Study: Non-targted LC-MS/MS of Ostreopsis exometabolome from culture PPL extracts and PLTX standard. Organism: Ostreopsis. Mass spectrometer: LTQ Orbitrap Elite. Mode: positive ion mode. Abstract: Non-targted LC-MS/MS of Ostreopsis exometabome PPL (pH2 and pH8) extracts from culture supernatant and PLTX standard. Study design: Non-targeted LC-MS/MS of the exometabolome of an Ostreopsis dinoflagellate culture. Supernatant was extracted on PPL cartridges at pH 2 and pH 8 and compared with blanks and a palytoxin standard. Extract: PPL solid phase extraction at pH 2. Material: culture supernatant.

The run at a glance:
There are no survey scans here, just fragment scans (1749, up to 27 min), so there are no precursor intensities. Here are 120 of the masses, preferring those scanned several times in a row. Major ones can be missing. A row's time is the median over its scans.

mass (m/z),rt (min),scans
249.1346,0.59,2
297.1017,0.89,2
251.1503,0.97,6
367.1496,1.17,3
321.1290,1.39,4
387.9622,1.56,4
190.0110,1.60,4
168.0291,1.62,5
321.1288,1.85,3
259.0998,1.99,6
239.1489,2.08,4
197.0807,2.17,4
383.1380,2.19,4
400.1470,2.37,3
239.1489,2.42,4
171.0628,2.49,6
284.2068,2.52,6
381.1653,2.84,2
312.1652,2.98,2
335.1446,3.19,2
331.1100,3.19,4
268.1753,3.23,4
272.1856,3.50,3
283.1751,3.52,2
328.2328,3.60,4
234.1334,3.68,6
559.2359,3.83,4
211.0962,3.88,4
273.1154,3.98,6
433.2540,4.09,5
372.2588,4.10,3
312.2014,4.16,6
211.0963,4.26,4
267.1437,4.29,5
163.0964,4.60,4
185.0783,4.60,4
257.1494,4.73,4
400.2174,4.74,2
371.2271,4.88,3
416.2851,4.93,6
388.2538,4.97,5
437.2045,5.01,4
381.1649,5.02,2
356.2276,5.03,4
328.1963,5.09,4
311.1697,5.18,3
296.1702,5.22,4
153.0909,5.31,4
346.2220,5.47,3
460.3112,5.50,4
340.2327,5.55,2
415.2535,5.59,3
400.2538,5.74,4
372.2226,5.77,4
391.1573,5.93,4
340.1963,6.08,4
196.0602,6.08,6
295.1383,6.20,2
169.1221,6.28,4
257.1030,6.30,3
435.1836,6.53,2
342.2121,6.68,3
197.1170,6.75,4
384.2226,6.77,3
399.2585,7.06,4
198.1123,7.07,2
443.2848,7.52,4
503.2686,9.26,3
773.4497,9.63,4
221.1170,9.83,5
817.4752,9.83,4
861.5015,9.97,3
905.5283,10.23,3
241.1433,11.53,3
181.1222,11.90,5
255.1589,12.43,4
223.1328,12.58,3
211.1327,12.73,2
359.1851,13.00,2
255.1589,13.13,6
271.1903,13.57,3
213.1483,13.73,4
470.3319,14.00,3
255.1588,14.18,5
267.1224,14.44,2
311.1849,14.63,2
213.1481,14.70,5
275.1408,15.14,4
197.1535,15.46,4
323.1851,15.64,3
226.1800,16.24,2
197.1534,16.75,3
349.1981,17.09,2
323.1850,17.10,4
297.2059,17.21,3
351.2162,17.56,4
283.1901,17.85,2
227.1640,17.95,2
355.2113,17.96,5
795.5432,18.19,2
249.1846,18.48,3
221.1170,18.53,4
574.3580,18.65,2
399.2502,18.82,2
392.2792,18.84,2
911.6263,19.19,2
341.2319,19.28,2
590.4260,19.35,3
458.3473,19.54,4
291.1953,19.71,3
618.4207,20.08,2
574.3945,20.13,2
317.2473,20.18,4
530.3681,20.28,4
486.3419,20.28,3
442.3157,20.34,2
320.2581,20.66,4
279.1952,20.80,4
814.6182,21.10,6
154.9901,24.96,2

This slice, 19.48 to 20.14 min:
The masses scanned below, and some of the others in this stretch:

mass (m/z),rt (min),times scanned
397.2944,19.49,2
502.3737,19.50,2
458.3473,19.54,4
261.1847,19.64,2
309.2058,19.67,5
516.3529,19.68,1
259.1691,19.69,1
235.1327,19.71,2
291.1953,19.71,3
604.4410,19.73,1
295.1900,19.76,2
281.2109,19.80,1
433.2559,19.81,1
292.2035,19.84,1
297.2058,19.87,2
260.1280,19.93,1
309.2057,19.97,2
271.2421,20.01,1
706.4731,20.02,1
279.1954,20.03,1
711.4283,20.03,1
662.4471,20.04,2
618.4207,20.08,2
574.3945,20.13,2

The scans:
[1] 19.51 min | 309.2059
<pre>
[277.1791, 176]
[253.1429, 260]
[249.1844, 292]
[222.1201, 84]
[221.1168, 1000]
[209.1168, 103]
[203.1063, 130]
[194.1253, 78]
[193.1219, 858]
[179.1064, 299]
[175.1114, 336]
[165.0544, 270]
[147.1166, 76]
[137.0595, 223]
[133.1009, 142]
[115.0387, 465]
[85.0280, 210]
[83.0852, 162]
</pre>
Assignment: The ion is C18H29O4+. (p = 1.00).
Peaks:
- 83.0852 C6H11+
- 85.0280 C4H5O2+
- 115.0387 C5H7O3+
- 133.1009 C10H13+
- 137.0595 C8H9O2+
- 147.1166 C11H15+
- 165.0544 C9H9O3+
- 175.1114 C12H15O+
- 179.1064 C11H15O2+
- 193.1219 C12H17O2+
- 209.1168 C12H17O3+
- 221.1168 C13H17O3+ (loss of C5H12O)
- 249.1844 C16H25O2+ (loss of C2H4O2)
- 253.1429 C14H21O4+ (loss of C4H8)
- 277.1791 C17H25O3+ (loss of CH4O)

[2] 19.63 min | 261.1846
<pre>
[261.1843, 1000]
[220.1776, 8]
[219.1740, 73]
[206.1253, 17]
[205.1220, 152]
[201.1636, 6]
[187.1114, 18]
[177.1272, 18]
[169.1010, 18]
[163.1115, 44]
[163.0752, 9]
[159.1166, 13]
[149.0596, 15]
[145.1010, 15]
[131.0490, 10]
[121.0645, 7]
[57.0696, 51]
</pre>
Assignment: The ion is C17H25O2+. (p = 0.99).
Peaks:
- 57.0696 C4H9+
- 121.0645 C8H9O+
- 131.0490 C9H7O+
- 145.1010 C11H13+
- 149.0596 C9H9O2+
- 159.1166 C12H15+
- 163.0752 C10H11O2+ (loss of C7H14)
- 163.1115 C11H15O+ (loss of C6H10O)
- 177.1272 C12H17O+ (loss of C5H8O)
- 187.1114 C13H15O+ (loss of C4H10O)
- 205.1220 C13H17O2+ (loss of C4H8)
- 219.1740 C15H23O+ (loss of C2H2O)
- 261.1843 C17H25O2+ precursor

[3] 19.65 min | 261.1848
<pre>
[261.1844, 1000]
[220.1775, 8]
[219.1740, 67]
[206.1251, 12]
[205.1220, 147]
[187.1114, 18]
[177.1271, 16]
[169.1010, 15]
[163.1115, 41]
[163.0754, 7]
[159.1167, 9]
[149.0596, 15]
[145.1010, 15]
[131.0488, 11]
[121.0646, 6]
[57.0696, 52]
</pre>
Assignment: The ion is C17H25O2+. (p = 0.99).
Peaks:
- 57.0696 C4H9+
- 121.0646 C8H9O+
- 131.0488 C9H7O+
- 145.1010 C11H13+
- 149.0596 C9H9O2+
- 159.1167 C12H15+
- 163.0754 C10H11O2+ (loss of C7H14)
- 163.1115 C11H15O+ (loss of C6H10O)
- 177.1271 C12H17O+ (loss of C5H8O)
- 187.1114 C13H15O+ (loss of C4H10O)
- 205.1220 C13H17O2+ (loss of C4H8)
- 219.1740 C15H23O+ (loss of C2H2O)
- 261.1844 C17H25O2+ precursor

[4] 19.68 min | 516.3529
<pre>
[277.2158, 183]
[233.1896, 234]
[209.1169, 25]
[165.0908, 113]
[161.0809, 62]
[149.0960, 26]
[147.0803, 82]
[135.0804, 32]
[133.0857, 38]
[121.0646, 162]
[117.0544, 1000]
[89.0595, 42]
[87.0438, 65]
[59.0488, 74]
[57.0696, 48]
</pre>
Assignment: Likely formula C27H46O8 ([M+NH4]+, ion C27H50NO8+). (p = 0.99). Likely class: Benzene and substituted derivatives.
Structure candidates for C27H46O8 [M+NH4]+, most likely first:
- COC(=O)COCCOCCOCCOCCOCCOc1ccc(C(C)(C)CC(C)(C)C)cc1 (in silico), p=0.23
- none of these, p=0.77
Peaks:
- 57.0696 C4H9+
- 59.0488 C3H7O+
- 87.0438 C4H7O2+
- 117.0544 C5H9O3+
- 121.0646 C8H9O+
- 147.0803 C10H11O+
- 161.0809 C7H13O4+
- 165.0908 C10H13O2+
- 233.1896 C16H25O+
- 277.2158 C18H29O2+

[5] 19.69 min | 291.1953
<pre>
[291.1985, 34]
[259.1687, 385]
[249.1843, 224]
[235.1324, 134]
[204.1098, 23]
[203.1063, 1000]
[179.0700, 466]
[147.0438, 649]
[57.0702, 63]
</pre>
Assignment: The ion is C18H27O3+. (p = 1.00). Likely class: Cinnamic acids and derivatives.
Peaks:
- 57.0702 C4H9+
- 147.0438 C9H7O2+
- 179.0700 C10H11O3+
- 203.1063 C13H15O2+ (loss of C5H12O)
- 235.1324 C14H19O3+ (loss of C4H8)
- 249.1843 C16H25O2+ (loss of C2H2O)
- 259.1687 C17H23O2+ (loss of CH4O)

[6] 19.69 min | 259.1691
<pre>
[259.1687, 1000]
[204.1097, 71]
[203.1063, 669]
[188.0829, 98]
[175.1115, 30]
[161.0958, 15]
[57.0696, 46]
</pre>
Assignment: The ion is C17H23O2+. (p = 0.99).
Peaks:
- 57.0696 C4H9+
- 175.1115 C12H15O+ (loss of C5H8O)
- 188.0829 C12H12O2+•
- 203.1063 C13H15O2+ (loss of C4H8)
- 259.1687 C17H23O2+ precursor

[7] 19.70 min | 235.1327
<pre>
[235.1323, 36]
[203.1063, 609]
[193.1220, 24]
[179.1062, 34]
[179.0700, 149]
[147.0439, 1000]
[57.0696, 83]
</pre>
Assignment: The ion is C14H19O3+. (p = 1.00). Likely class: Cinnamic acids and derivatives.
Peaks:
- 57.0696 C4H9+
- 147.0439 C9H7O2+ (loss of C5H12O)
- 179.0700 C10H11O3+ (loss of C4H8)
- 203.1063 C13H15O2+ (loss of CH4O)
- 235.1323 C14H19O3+ precursor

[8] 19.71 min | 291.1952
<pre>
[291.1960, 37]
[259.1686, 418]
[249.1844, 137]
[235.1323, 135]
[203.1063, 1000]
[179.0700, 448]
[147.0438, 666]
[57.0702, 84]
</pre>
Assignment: The ion is C18H27O3+. (p = 1.00). Likely class: Cinnamic acids and derivatives.
Peaks:
- 57.0702 C4H9+
- 147.0438 C9H7O2+
- 179.0700 C10H11O3+
- 203.1063 C13H15O2+ (loss of C5H12O)
- 235.1323 C14H19O3+ (loss of C4H8)
- 249.1844 C16H25O2+ (loss of C2H2O)
- 259.1686 C17H23O2+ (loss of CH4O)
- 291.1960 C18H27O3+ precursor

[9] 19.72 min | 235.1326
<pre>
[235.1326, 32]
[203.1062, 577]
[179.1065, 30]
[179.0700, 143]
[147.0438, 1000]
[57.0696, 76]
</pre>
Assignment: The ion is C14H19O3+. (p = 1.00). Likely class: Cinnamic acids and derivatives.
Peaks:
- 57.0696 C4H9+
- 147.0438 C9H7O2+ (loss of C5H12O)
- 179.0700 C10H11O3+ (loss of C4H8)
- 203.1062 C13H15O2+ (loss of CH4O)
- 235.1326 C14H19O3+ precursor

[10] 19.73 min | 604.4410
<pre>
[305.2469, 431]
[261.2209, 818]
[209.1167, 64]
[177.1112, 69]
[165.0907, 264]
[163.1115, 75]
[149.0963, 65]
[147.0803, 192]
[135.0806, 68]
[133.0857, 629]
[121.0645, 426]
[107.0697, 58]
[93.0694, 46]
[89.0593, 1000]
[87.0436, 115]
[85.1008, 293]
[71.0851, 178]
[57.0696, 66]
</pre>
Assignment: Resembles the [M+NH4]+ spectrum of Nonoxynol-9 (CCCCCCCCCc1ccc(OCCOCCOCCOCCOCCOCCOCCOCCOCCO)cc1, m/z 634.4525); the precursor differs by -CH2O. Likely C32H58O9, observed as [M+NH4]+. The link is tentative.
Peaks:
- 57.0696 C4H9+
- 71.0851 C5H11+
- 85.1008 C6H13+
- 87.0436 C4H7O2+
- 93.0694 C7H9+
- 107.0697 C4H11O3+
- 121.0645 C8H9O+
- 135.0806 C9H11O+
- 147.0803 C10H11O+
- 149.0963 C10H13O+
- 163.1115 C11H15O+
- 165.0907 C10H13O2+
- 209.1167 C12H17O3+
- 261.2209 C18H29O+
- 305.2469 C20H33O2+

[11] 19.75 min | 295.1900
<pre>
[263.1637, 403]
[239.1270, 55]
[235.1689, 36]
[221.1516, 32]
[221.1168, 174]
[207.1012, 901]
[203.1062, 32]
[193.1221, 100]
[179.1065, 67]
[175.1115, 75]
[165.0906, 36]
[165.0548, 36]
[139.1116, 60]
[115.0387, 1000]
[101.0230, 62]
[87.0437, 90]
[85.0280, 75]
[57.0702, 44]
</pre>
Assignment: The ion is C17H27O4+. (p = 0.99).
Peaks:
- 57.0702 C4H9+
- 85.0280 C4H5O2+
- 87.0437 C4H7O2+
- 101.0230 C4H5O3+
- 115.0387 C5H7O3+
- 139.1116 C9H15O+
- 175.1115 C12H15O+
- 179.1065 C11H15O2+
- 193.1221 C12H17O2+
- 207.1012 C12H15O3+ (loss of C5H12O)
- 221.1168 C13H17O3+ (loss of C4H10O)
- 239.1270 C13H19O4+ (loss of C4H8)
- 263.1637 C16H23O3+ (loss of CH4O)

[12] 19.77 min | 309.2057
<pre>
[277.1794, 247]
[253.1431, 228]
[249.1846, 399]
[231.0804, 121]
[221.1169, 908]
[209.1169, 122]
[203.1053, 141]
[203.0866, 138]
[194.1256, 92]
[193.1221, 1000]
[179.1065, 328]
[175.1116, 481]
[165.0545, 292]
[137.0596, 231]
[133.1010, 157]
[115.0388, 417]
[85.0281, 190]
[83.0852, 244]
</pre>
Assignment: The ion is C18H29O4+. (p = 1.00).
Peaks:
- 83.0852 C6H11+
- 85.0281 C4H5O2+
- 115.0388 C5H7O3+
- 133.1010 C10H13+
- 137.0596 C8H9O2+
- 165.0545 C9H9O3+
- 175.1116 C12H15O+
- 179.1065 C11H15O2+
- 193.1221 C12H17O2+
- 209.1169 C12H17O3+
- 221.1169 C13H17O3+ (loss of C5H12O)
- 249.1846 C16H25O2+ (loss of C2H4O2)
- 253.1431 C14H21O4+ (loss of C4H8)
- 277.1794 C17H25O3+ (loss of CH4O)

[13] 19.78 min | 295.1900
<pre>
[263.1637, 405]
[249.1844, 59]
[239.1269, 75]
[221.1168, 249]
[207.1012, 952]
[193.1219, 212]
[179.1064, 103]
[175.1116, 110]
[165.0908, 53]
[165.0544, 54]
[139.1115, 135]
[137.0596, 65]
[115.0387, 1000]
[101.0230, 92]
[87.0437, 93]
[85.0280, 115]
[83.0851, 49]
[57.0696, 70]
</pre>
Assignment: The ion is C17H27O4+. (p = 0.99).
Peaks:
- 57.0696 C4H9+
- 83.0851 C6H11+
- 85.0280 C4H5O2+
- 87.0437 C4H7O2+
- 101.0230 C4H5O3+
- 115.0387 C5H7O3+
- 137.0596 C8H9O2+
- 139.1115 C9H15O+
- 165.0544 C9H9O3+
- 165.0908 C10H13O2+
- 175.1116 C12H15O+
- 179.1064 C11H15O2+
- 193.1219 C12H17O2+
- 207.1012 C12H15O3+ (loss of C5H12O)
- 221.1168 C13H17O3+ (loss of C4H10O)
- 239.1269 C13H19O4+ (loss of C4H8)
- 249.1844 C16H25O2+ (loss of CH2O2)
- 263.1637 C16H23O3+ (loss of CH4O)

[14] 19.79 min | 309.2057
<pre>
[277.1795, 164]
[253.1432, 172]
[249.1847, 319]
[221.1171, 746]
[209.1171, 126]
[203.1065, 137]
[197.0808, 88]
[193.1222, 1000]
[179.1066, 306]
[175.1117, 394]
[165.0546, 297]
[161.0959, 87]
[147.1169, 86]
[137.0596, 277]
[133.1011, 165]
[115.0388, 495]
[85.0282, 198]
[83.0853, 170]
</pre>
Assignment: The ion is C18H29O4+. (p = 1.00).
Peaks:
- 83.0853 C6H11+
- 85.0282 C4H5O2+
- 115.0388 C5H7O3+
- 133.1011 C10H13+
- 137.0596 C8H9O2+
- 147.1169 C11H15+
- 161.0959 C11H13O+
- 165.0546 C9H9O3+
- 175.1117 C12H15O+
- 179.1066 C11H15O2+
- 193.1222 C12H17O2+
- 197.0808 C10H13O4+
- 209.1171 C12H17O3+
- 221.1171 C13H17O3+ (loss of C5H12O)
- 249.1847 C16H25O2+ (loss of C2H4O2)
- 253.1432 C14H21O4+ (loss of C4H8)
- 277.1795 C17H25O3+ (loss of CH4O)

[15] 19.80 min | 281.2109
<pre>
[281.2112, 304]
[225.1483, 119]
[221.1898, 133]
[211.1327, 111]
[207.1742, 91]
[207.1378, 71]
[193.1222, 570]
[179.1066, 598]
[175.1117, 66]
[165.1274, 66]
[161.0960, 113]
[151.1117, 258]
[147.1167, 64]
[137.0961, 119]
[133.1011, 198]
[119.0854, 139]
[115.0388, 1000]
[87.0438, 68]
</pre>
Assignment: The ion is C17H29O3+. (p = 0.96).
Peaks:
- 87.0438 C4H7O2+
- 115.0388 C5H7O3+
- 119.0854 C9H11+
- 133.1011 C10H13+
- 137.0961 C9H13O+
- 147.1167 C11H15+
- 151.1117 C10H15O+
- 165.1274 C11H17O+
- 179.1066 C11H15O2+
- 193.1222 C12H17O2+ (loss of C5H12O)
- 207.1378 C13H19O2+ (loss of C4H10O)
- 207.1742 C14H23O+ (loss of C3H6O2)
- 211.1327 C12H19O3+ (loss of C5H10)
- 221.1898 C15H25O+ (loss of C2H4O2)
- 225.1483 C13H21O3+ (loss of C4H8)
- 281.2112 C17H29O3+ precursor

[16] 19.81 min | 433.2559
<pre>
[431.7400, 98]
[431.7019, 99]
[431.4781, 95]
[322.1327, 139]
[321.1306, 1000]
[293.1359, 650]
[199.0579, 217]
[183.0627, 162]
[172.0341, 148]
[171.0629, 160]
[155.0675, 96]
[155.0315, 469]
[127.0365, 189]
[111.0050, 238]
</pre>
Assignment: Ranked ion formulas (unconfirmed): C23H38NaO6+, score 0.29. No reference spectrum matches.

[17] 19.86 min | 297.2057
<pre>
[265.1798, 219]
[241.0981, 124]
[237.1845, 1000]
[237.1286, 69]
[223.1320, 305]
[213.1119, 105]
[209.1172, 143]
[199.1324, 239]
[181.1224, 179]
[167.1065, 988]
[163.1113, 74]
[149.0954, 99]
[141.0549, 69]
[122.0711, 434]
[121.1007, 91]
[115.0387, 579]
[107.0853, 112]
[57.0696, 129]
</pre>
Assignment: Likely formula C17H28O4 ([M+H]+, ion C17H29O4+). (p = 0.80).
Peaks:
- 57.0696 C4H9+
- 107.0853 C8H11+
- 115.0387 C5H7O3+
- 121.1007 C9H13+
- 141.0549 C7H9O3+
- 149.0954 C10H13O+
- 163.1113 C11H15O+
- 167.1065 C10H15O2+
- 181.1224 C11H17O2+
- 199.1324 C11H19O3+ (loss of C6H10O)
- 209.1172 C12H17O3+ (loss of C5H12O)
- 213.1119 C11H17O4+ (loss of C6H12)
- 223.1320 C13H19O3+ (loss of C4H10O)
- 237.1845 C15H25O2+ (loss of C2H4O2)
- 265.1798 C16H25O3+ (loss of CH4O)

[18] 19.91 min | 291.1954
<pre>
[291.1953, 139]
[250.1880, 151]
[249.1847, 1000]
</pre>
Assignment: The ion is C18H27O3+. (p = 0.99).
Peaks:
- 249.1847 C16H25O2+ (loss of C2H2O)
- 291.1953 C18H27O3+ precursor

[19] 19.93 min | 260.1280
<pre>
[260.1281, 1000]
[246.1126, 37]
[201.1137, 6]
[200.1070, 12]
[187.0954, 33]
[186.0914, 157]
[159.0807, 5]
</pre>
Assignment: The ion is C15H18NO3+. (p = 0.99).
Peaks:
- 186.0914 C12H12NO+ (loss of C3H6O2)
- 200.1070 C13H14NO+ (loss of C2H4O2)
- 246.1126 C14H16NO3+ (loss of CH2)
- 260.1281 C15H18NO3+ precursor

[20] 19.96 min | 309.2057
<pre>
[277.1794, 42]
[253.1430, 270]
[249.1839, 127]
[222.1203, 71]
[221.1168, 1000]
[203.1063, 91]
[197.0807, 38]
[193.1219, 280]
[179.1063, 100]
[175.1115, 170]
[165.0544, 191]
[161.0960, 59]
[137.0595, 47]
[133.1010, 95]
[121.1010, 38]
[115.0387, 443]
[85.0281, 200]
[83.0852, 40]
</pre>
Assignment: The ion is C18H29O4+. (p = 0.97).
Peaks:
- 83.0852 C6H11+
- 85.0281 C4H5O2+
- 115.0387 C5H7O3+
- 133.1010 C10H13+
- 137.0595 C8H9O2+
- 161.0960 C11H13O+
- 165.0544 C9H9O3+
- 175.1115 C12H15O+
- 179.1063 C11H15O2+
- 193.1219 C12H17O2+
- 221.1168 C13H17O3+ (loss of C5H12O)
- 249.1839 C16H25O2+ (loss of C2H4O2)
- 253.1430 C14H21O4+ (loss of C4H8)
- 277.1794 C17H25O3+ (loss of CH4O)

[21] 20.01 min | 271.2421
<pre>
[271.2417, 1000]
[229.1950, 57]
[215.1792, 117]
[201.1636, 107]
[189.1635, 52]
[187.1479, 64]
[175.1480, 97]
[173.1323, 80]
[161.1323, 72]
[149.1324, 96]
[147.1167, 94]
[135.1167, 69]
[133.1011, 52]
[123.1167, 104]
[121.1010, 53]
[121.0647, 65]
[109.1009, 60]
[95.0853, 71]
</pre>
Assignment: The ion is C20H31+. (p = 1.00).
Peaks:
- 95.0853 C7H11+
- 109.1009 C8H13+
- 121.1010 C9H13+
- 123.1167 C9H15+
- 133.1011 C10H13+
- 135.1167 C10H15+
- 147.1167 C11H15+
- 149.1324 C11H17+
- 161.1323 C12H17+
- 173.1323 C13H17+ (loss of C7H14)
- 175.1480 C13H19+ (loss of C7H12)
- 187.1479 C14H19+ (loss of C6H12)
- 189.1635 C14H21+ (loss of C6H10)
- 201.1636 C15H21+ (loss of C5H10)
- 215.1792 C16H23+ (loss of C4H8)
- 229.1950 C17H25+ (loss of C3H6)
- 271.2417 C20H31+ precursor

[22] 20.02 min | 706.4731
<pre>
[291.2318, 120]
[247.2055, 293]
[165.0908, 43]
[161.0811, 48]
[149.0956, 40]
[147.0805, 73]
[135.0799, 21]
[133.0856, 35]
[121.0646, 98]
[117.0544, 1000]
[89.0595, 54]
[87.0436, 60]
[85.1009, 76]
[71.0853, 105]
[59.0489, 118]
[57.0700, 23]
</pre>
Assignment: [M+NH4]+ of C36H64O12; best candidate, uncertain: CCCCCCCCCc1ccc(OCCOCCOCCOCCOCCOCCOCCOCCOCCOCC(=O)OC)cc1. (p = 0.63). Likely class: Phenol ethers.
Structure candidates for C36H64O12 [M+NH4]+, most likely first:
- CCCCCCCCCc1ccc(OCCOCCOCCOCCOCCOCCOCCOCCOCCOCC(=O)OC)cc1, p=0.63
- CCCCCCCCCc1ccc(OCCOCCOCCOCCOCCOCCOCCOCCOCCOCCC(=O)O)cc1, p=0.06
- none of these, p=0.31
Peaks:
- 59.0489 C3H7O+
- 71.0853 C5H11+
- 85.1009 C6H13+
- 87.0436 C4H7O2+
- 89.0595 C4H9O2+
- 117.0544 C5H9O3+
- 121.0646 C8H9O+
- 147.0805 C10H11O+
- 149.0956 C10H13O+
- 161.0811 C7H13O4+
- 165.0908 C10H13O2+
- 247.2055 C17H27O+
- 291.2318 C19H31O2+

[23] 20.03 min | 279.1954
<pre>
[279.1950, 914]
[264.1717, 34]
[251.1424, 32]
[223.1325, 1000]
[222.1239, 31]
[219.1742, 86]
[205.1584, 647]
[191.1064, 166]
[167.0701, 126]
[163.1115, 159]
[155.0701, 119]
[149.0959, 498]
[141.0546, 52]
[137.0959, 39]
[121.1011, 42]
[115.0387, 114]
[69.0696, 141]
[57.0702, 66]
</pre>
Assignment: The ion is C17H27O3+. (p = 1.00).
Peaks:
- 57.0702 C4H9+
- 69.0696 C5H9+
- 115.0387 C5H7O3+
- 121.1011 C9H13+
- 141.0546 C7H9O3+
- 149.0959 C10H13O+
- 155.0701 C8H11O3+
- 163.1115 C11H15O+
- 167.0701 C9H11O3+
- 191.1064 C12H15O2+ (loss of C5H12O)
- 205.1584 C14H21O+ (loss of C3H6O2)
- 219.1742 C15H23O+ (loss of C2H4O2)
- 223.1325 C13H19O3+ (loss of C4H8)
- 279.1950 C17H27O3+ precursor

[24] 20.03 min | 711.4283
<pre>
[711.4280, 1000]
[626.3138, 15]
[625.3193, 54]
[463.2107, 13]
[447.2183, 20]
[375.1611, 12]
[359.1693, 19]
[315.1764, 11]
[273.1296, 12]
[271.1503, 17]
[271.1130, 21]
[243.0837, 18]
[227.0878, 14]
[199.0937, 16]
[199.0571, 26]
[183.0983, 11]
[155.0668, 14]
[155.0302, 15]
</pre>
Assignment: Elutes with scan 22, and together they fit one molecule, C36H64O12, as [M+NH4]+ there and [M+Na]+ here. That would make the ion C36H64NaO12+.
Peaks:
- 155.0302 C5H8NaO4+
- 155.0668 C6H12NaO3+
- 183.0983 C8H16NaO3+
- 199.0571 C7H12NaO5+
- 199.0937 C8H16NaO4+
- 227.0878 C9H16NaO5+
- 243.0837 C9H16NaO6+
- 271.1503 C12H24NaO5+
- 273.1296 C11H22NaO6+
- 315.1764 C14H28NaO6+
- 359.1693 C17H27O8+
- 375.1611 C15H28NaO9+
- 447.2183 C19H36NaO10+
- 625.3193 C30H50NaO12+ (loss of C6H14)
- 711.4280 C36H64NaO12+ precursor

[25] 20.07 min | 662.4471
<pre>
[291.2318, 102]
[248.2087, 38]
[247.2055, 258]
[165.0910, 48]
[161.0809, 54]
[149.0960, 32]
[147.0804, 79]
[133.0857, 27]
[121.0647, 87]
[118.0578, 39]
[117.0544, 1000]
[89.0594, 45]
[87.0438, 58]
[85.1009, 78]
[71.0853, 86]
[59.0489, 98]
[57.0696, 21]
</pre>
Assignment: [M+NH4]+ of C34H60O11; a weak lead is CCCCCCCCCc1ccc(OCCOCCOCCOCCOCCOCCOCCOCCOCC(=O)OC)cc1 or something close to it. (p = 0.53).
Structure candidates for C34H60O11 [M+NH4]+, most likely first:
- CCCCCCCCCc1ccc(OCCOCCOCCOCCOCCOCCOCCOCCOCC(=O)OC)cc1, p=0.40
- CCCCCCCCCc1ccc(OCCOCCOCCOCCOCCOCCOCCOCCOCCC(=O)O)cc1, p=0.05
- CCC(C)(C)CC(C)(C)c1ccc(OCCOCCOCCOCCOCCOCCOCCOCCOCC(=O)OC)cc1 (in silico), p=0.03
- none of these, p=0.52
Peaks:
- 59.0489 C3H7O+
- 71.0853 C5H11+
- 85.1009 C6H13+
- 87.0438 C4H7O2+
- 89.0594 C4H9O2+
- 117.0544 C5H9O3+
- 121.0647 C8H9O+
- 147.0804 C10H11O+
- 161.0809 C7H13O4+
- 165.0910 C10H13O2+
- 247.2055 C17H27O+
- 291.2318 C19H31O2+

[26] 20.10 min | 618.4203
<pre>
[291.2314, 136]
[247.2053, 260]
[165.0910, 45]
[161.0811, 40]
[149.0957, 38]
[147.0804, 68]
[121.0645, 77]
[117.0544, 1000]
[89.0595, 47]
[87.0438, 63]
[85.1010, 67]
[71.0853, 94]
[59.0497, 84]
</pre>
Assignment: [M+NH4]+ of C32H56O10; a weak lead is CCCCCCCCCc1ccc(OCCOCCOCCOCCOCCOCCOCCOCC(=O)OC)cc1 or something close to it. (p = 0.53). Likely class: Phenol ethers.
Structure candidates for C32H56O10 [M+NH4]+, most likely first:
- CCCCCCCCCc1ccc(OCCOCCOCCOCCOCCOCCOCCOCC(=O)OC)cc1, p=0.35
- CCCCCCCCCc1ccc(OCCOCCOCCOCCOCCOCCOCCOCCC(=O)O)cc1, p=0.07
- none of these, p=0.58
Peaks:
- 59.0497 C3H7O+
- 71.0853 C5H11+
- 85.1010 C6H13+
- 87.0438 C4H7O2+
- 89.0595 C4H9O2+
- 117.0544 C5H9O3+
- 121.0645 C8H9O+
- 147.0804 C10H11O+
- 165.0910 C10H13O2+
- 247.2053 C17H27O+
- 291.2314 C19H31O2+

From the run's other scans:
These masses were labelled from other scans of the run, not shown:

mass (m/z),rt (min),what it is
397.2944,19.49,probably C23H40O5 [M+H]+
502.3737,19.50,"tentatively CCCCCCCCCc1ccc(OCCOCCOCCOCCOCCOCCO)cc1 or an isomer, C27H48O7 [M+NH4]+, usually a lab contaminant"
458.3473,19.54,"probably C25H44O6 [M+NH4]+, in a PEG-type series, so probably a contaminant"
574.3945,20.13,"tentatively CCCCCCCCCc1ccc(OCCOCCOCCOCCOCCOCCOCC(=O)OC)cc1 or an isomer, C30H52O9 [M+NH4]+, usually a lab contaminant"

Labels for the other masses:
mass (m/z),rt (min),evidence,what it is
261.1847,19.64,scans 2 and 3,C17H25O2+
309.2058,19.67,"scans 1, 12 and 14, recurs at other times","C18H29O4+ (perhaps background, or a peak's tail)"
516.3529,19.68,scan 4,probably C27H46O8 [M+NH4]+
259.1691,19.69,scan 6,C17H23O2+
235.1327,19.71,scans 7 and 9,C14H19O3+
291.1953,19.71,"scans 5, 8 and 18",C18H27O3+
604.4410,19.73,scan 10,probably C32H58O9 [M+NH4]+
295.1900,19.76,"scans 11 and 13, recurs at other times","C17H27O4+ (perhaps background, or a peak's tail)"
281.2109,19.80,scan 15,C17H29O3+
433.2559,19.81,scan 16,unlabelled
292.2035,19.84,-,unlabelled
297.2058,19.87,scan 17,probably C17H28O4 [M+H]+
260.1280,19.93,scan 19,C15H18NO3+
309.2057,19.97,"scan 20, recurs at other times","C18H29O4+ (perhaps background, or a peak's tail)"
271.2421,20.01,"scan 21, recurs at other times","C20H31+ (perhaps background, or a peak's tail)"
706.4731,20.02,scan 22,"tentatively CCCCCCCCCc1ccc(OCCOCCOCCOCCOCCOCCOCCOCCOCCOCC(=O)OC)cc1, C36H64O12 [M+NH4]+, usually a lab contaminant"
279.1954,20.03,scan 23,C17H27O3+
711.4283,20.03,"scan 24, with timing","probably [M+Na]+ of the molecule that gives 706.4731 (C36H64O12), usually a lab contaminant"
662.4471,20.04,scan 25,"tentatively CCCCCCCCCc1ccc(OCCOCCOCCOCCOCCOCCOCCOCCOCC(=O)OC)cc1 or an isomer, C34H60O11 [M+NH4]+, usually a lab contaminant"
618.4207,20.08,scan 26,"tentatively CCCCCCCCCc1ccc(OCCOCCOCCOCCOCCOCCOCCOCC(=O)OC)cc1 or an isomer, C32H56O10 [M+NH4]+, usually a lab contaminant"

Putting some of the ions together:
- At 20.02 min, 2 masses probably come from one molecule, tentatively CCCCCCCCCc1ccc(OCCOCCOCCOCCOCCOCCOCCOCCOCCOCC(=O)OC)cc1 (C36H64O12), usually a lab contaminant: 706.4731 [M+NH4]+ and 711.4283 [M+Na]+.